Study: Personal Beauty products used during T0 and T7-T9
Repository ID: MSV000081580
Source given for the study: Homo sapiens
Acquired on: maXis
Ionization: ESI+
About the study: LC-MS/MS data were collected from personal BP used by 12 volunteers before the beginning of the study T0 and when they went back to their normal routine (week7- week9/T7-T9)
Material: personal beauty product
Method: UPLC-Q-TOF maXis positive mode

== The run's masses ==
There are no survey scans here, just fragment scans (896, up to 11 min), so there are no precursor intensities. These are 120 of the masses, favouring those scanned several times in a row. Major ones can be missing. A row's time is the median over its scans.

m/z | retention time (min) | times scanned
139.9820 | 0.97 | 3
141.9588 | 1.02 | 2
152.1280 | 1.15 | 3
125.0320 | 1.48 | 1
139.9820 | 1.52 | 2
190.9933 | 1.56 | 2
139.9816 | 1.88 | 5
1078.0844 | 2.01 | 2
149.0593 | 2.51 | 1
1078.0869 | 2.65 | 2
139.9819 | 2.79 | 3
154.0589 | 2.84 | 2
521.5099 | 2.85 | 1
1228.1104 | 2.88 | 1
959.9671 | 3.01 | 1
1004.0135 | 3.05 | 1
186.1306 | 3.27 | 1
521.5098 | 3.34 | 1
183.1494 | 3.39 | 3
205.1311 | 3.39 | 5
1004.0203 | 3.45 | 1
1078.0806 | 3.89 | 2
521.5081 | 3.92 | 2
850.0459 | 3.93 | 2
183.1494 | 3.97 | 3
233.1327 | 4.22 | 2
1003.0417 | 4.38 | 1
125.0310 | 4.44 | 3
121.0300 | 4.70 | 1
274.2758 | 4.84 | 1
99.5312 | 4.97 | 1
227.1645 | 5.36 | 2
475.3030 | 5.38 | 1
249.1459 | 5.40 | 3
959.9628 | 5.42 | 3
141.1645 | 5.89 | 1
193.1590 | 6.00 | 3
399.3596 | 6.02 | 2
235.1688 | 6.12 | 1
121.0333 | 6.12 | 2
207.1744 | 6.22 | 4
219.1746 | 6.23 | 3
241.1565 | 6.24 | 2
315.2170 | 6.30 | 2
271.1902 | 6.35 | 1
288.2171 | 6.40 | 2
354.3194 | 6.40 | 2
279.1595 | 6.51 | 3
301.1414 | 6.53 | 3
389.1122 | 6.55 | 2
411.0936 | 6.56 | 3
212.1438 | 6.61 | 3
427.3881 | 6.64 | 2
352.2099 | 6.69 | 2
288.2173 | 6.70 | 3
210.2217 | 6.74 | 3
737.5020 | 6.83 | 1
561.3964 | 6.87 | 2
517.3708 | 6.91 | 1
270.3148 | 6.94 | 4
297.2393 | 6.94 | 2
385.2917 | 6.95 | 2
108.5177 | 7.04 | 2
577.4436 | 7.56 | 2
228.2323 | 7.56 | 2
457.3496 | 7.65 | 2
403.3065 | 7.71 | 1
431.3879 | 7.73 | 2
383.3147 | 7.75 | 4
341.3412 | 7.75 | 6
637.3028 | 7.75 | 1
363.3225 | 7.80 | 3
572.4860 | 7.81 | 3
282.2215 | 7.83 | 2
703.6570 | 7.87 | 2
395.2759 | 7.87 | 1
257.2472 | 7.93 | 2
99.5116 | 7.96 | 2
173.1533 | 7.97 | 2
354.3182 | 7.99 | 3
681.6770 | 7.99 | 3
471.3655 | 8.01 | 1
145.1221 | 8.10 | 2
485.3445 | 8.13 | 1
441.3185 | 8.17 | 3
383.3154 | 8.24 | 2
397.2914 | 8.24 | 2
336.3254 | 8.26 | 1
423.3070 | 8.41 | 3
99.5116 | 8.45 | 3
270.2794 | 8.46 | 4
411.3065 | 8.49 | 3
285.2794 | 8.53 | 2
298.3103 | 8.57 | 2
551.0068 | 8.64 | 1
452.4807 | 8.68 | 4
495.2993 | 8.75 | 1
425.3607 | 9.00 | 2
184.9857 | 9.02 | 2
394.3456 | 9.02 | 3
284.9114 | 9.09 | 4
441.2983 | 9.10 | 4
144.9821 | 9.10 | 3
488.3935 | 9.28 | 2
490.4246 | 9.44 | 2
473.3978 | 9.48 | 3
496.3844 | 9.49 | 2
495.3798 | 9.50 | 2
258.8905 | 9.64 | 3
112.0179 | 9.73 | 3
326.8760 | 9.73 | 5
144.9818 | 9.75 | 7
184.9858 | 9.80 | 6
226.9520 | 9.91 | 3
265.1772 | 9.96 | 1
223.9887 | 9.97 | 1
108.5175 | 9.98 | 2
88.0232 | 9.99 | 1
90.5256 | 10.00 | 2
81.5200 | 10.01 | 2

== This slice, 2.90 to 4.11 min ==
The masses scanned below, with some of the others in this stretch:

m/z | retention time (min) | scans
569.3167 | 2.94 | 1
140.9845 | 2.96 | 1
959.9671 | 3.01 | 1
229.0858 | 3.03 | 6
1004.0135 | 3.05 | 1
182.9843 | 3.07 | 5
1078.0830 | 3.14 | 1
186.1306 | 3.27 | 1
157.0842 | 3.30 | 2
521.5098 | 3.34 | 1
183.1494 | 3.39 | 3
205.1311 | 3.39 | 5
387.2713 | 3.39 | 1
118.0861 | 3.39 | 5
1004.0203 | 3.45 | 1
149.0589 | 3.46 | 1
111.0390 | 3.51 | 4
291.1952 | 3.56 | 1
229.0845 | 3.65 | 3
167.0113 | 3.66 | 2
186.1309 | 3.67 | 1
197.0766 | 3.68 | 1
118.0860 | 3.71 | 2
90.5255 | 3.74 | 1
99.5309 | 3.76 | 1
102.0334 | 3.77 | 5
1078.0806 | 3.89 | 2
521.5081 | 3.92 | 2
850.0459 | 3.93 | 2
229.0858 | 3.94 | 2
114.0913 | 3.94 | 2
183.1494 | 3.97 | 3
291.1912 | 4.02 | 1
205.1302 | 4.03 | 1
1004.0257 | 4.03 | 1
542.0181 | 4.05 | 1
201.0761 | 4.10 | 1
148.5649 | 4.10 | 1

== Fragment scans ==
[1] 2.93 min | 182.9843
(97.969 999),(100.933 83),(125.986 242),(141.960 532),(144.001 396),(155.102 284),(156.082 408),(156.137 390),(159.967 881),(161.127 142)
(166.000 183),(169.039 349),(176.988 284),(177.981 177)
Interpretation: Reads as inorganic or metal-containing ion. This scan alone may not settle the call. Confidence 0.75.

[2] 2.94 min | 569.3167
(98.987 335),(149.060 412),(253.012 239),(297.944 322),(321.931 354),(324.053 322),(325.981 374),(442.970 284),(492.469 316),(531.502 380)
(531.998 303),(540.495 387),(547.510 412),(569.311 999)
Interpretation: Ion formula probably C24H50NaO13+. Another ion of the same compound would help confirm this. Some main peaks are unassigned, so the spectrum may be mixed.

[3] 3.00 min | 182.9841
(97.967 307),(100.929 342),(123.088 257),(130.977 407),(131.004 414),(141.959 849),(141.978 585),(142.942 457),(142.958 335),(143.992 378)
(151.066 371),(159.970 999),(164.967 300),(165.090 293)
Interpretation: Reads as inorganic or metal-containing ion. This scan alone may not settle the call. Confidence 0.75.

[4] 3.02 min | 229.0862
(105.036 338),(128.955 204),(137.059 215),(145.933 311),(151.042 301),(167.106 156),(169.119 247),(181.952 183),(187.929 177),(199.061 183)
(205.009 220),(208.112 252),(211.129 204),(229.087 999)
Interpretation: Composition C14H13O3+; not identified further. This scan alone may not settle the call. Some main peaks are unassigned, so the spectrum may be mixed.

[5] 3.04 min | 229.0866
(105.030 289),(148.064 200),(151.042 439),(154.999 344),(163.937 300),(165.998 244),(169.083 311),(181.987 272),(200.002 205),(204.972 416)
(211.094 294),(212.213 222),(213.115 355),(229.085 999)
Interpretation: Composition C14H13O3+; not identified further. This scan alone may not settle the call. Some main peaks are unassigned, so the spectrum may be mixed.

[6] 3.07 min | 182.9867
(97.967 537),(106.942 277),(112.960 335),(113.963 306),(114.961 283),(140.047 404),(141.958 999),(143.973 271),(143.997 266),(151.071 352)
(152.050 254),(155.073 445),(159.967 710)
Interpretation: Reads as inorganic or metal-containing ion. This scan alone may not settle the call. Confidence 0.70.

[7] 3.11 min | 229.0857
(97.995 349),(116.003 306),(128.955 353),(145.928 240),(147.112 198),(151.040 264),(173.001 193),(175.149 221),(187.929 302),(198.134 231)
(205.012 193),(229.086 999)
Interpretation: Ion formula probably C14H13O3+. This scan alone may not settle the call. Some main peaks are unassigned, so the spectrum may be mixed.

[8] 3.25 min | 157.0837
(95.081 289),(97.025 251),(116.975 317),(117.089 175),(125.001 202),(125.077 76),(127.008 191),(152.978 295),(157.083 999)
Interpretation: Composition C6H14NaO3+; not identified further. Another ion of the same compound would help confirm this.

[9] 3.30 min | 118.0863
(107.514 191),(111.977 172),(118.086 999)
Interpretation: Ion formula probably C5H12NO2+. This scan alone may not settle the call.

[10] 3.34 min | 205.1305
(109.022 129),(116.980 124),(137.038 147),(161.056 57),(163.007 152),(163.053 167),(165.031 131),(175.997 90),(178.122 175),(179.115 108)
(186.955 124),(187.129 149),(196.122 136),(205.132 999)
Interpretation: Ion formula probably C10H18N2NaO+. This scan alone may not settle the call.

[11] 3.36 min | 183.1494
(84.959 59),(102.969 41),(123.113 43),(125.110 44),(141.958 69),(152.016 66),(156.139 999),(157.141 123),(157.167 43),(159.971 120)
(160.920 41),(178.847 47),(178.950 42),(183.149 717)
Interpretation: Likely formula C10H18N2O ([M+H]+, ion C10H19N2O+). This scan alone may not settle the call. Confidence 0.86.
Peak assignments:
  m/z 156.139 C9H18NO+ (HCN lost)
  m/z 183.149 precursor

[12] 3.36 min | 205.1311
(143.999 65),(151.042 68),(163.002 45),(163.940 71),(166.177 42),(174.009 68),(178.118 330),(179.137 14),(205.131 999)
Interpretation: Comes out with scan 11, and the two masses fit one molecule, C10H18N2O, as [M+H]+ there and [M+Na]+ here. So this ion is probably C10H18N2NaO+.

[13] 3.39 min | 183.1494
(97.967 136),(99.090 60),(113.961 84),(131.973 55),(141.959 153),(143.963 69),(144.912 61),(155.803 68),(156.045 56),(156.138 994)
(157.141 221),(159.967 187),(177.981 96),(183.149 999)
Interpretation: Likely formula C10H18N2O ([M+H]+, ion C10H19N2O+). This scan alone may not settle the call. Confidence 0.86.
Peak assignments:
  m/z 99.090 C5H11N2+ (C5H8O lost)
  m/z 156.138 C9H18NO+ (HCN lost)
  m/z 183.149 precursor

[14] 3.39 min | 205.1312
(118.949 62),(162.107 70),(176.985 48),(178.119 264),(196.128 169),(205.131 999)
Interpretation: Elutes with scan 11, and together they fit one molecule, C10H18N2O, as [M+H]+ there and [M+Na]+ here. The ion is then C10H18N2NaO+.

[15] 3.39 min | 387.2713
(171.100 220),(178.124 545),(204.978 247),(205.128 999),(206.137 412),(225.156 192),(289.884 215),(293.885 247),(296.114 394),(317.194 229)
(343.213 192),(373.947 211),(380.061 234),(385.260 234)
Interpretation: Elutes with scan 11, and the two masses fit one molecule, C10H18N2O, as [M+H]+ there and [2M+Na]+ here. That would make the ion C20H36N4NaO2+.

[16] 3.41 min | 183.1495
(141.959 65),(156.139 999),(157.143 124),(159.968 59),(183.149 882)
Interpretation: Likely formula C10H18N2O ([M+H]+, ion C10H19N2O+). This scan alone may not settle the call. Confidence 0.92.
Peak assignments:
  m/z 156.139 C9H18NO+ (HCN lost)
  m/z 183.149 precursor

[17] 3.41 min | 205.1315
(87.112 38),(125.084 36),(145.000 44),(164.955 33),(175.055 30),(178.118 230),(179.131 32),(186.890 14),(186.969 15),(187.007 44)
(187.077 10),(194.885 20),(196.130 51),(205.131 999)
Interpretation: Elutes with scan 11, and together they fit one molecule, C10H18N2O, as [M+H]+ there and [M+Na]+ here. The ion is then C10H18N2NaO+.

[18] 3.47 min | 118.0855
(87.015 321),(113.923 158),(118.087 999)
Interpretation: Ion formula probably C5H12NO2+. This scan alone may not settle the call.

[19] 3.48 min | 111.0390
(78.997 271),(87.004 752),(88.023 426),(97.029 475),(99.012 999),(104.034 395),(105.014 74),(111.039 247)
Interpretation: No formula scored well. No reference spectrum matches.

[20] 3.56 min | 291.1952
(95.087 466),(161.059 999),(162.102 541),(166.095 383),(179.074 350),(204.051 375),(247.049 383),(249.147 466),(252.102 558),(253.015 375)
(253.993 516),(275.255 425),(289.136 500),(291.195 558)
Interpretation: Tentatively Octinoxate, CCCCC(CC)COC(=O)C=Cc1ccc(OC)cc1 or a related isomer (C18H26O3, [M+H]+). Some main peaks are unassigned, so the spectrum may be mixed.

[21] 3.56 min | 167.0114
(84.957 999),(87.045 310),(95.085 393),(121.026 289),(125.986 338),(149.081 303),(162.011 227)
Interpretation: Mass differences fit HPO3 to 87.045. No formula scored well. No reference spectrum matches.

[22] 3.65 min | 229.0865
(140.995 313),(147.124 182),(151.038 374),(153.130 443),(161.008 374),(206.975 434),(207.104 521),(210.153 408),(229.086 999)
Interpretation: Composition C14H13O3+; not identified further. This scan alone may not settle the call. Some main peaks are unassigned, so the spectrum may be mixed.

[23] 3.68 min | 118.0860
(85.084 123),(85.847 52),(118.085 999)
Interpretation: Composition C5H12NO2+; not identified further. This scan alone may not settle the call.

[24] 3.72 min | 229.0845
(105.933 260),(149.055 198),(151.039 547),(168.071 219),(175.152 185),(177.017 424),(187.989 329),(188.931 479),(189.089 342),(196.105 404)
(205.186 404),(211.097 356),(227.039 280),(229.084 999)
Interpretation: Composition C14H13O3+; not identified further. This scan alone may not settle the call. Some main peaks are unassigned, so the spectrum may be mixed.

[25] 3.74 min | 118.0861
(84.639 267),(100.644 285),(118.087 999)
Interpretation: Ion formula probably C5H12NO2+. This scan alone may not settle the call.

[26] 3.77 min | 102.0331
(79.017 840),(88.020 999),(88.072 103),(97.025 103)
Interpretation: Ion formula probably C7H4N+. Another ion of the same compound would help confirm this. Some main peaks are unassigned, so the spectrum may be mixed.

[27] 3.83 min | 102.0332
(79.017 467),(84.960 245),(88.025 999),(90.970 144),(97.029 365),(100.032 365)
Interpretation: Ion formula probably C7H4N+. Another ion of the same compound would help confirm this. Some main peaks are unassigned, so the spectrum may be mixed.

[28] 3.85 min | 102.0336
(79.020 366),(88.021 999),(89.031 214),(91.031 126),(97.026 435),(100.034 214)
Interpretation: Ion formula probably C7H4N+. Another ion of the same compound would help confirm this. Some main peaks are unassigned, so the spectrum may be mixed.

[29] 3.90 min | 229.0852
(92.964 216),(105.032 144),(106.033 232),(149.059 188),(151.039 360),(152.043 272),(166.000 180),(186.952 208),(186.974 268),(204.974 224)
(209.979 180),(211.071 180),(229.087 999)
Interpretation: Ion formula probably C14H13O3+. This scan alone may not settle the call.

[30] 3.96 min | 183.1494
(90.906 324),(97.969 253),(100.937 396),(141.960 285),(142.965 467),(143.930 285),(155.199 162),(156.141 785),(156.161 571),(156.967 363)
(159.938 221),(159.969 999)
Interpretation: Composition C10H19N2O+; not identified further. This scan alone may not settle the call. Some main peaks are unassigned, so the spectrum may be mixed.

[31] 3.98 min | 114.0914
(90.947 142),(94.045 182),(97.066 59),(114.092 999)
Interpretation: Composition C6H12NO+; not identified further.

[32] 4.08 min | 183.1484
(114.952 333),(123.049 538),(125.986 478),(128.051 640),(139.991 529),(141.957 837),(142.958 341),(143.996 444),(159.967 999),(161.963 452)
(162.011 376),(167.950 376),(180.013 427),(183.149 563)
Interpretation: Composition C10H19N2O+; not identified further. This scan alone may not settle the call. Some main peaks are unassigned, so the spectrum may be mixed.

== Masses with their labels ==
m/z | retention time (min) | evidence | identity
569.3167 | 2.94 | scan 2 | tentatively C24H50NaO13+ (the spectrum may be mixed)
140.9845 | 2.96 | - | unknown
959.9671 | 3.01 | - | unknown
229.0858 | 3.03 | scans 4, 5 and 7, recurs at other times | probably C14H13O3+ (the spectrum may be mixed) (perhaps background, or a peak's tail)
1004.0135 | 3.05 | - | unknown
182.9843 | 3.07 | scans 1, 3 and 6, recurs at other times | probably an inorganic or metal-containing ion (perhaps background, or a peak's tail)
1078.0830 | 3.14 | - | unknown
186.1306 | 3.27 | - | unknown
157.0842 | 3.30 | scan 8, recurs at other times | probably C6H14NaO3+ (perhaps background, or a peak's tail)
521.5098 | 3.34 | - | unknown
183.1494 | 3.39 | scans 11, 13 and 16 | probably C10H18N2O [M+H]+
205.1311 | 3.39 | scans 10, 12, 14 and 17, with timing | probably [M+Na]+ of the molecule that gives 183.1494 (C10H18N2O)
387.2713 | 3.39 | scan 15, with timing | probably [2M+Na]+ of the molecule that gives 183.1494 (C10H18N2O)
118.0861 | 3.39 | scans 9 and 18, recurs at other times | tentatively C5H12NO2+ (perhaps background, or a peak's tail)
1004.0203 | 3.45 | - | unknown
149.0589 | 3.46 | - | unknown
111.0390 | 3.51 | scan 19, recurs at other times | unknown (perhaps background, or a peak's tail)
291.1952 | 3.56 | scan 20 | tentatively Octinoxate or an isomer, C18H26O3 [M+H]+ (the spectrum may be mixed), usually a lab contaminant
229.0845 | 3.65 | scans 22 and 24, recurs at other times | probably C14H13O3+ (the spectrum may be mixed) (perhaps background, or a peak's tail)
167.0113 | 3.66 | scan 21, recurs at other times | unknown (perhaps background, or a peak's tail)
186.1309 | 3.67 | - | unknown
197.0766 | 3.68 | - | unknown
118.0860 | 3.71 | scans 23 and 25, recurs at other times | probably C5H12NO2+ (perhaps background, or a peak's tail)
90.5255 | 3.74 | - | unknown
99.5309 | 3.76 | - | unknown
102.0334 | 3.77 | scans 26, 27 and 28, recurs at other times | tentatively C7H4N+ (the spectrum may be mixed) (perhaps background, or a peak's tail)
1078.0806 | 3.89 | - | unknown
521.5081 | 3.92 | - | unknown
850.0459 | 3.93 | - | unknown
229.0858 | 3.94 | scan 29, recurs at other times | tentatively C14H13O3+ (perhaps background, or a peak's tail)
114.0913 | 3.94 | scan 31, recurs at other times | probably C6H12NO+ (perhaps background, or a peak's tail)
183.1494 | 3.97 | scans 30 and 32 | probably C10H19N2O+ (the spectrum may be mixed)
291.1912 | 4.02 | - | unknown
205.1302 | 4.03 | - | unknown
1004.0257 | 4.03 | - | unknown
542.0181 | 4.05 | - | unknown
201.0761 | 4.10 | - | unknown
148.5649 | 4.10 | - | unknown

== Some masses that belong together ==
- At 3.39 min, 3 masses probably come from one molecule, C10H18N2O: 183.1494 [M+H]+, 205.1311 [M+Na]+ and 387.2713 [2M+Na]+.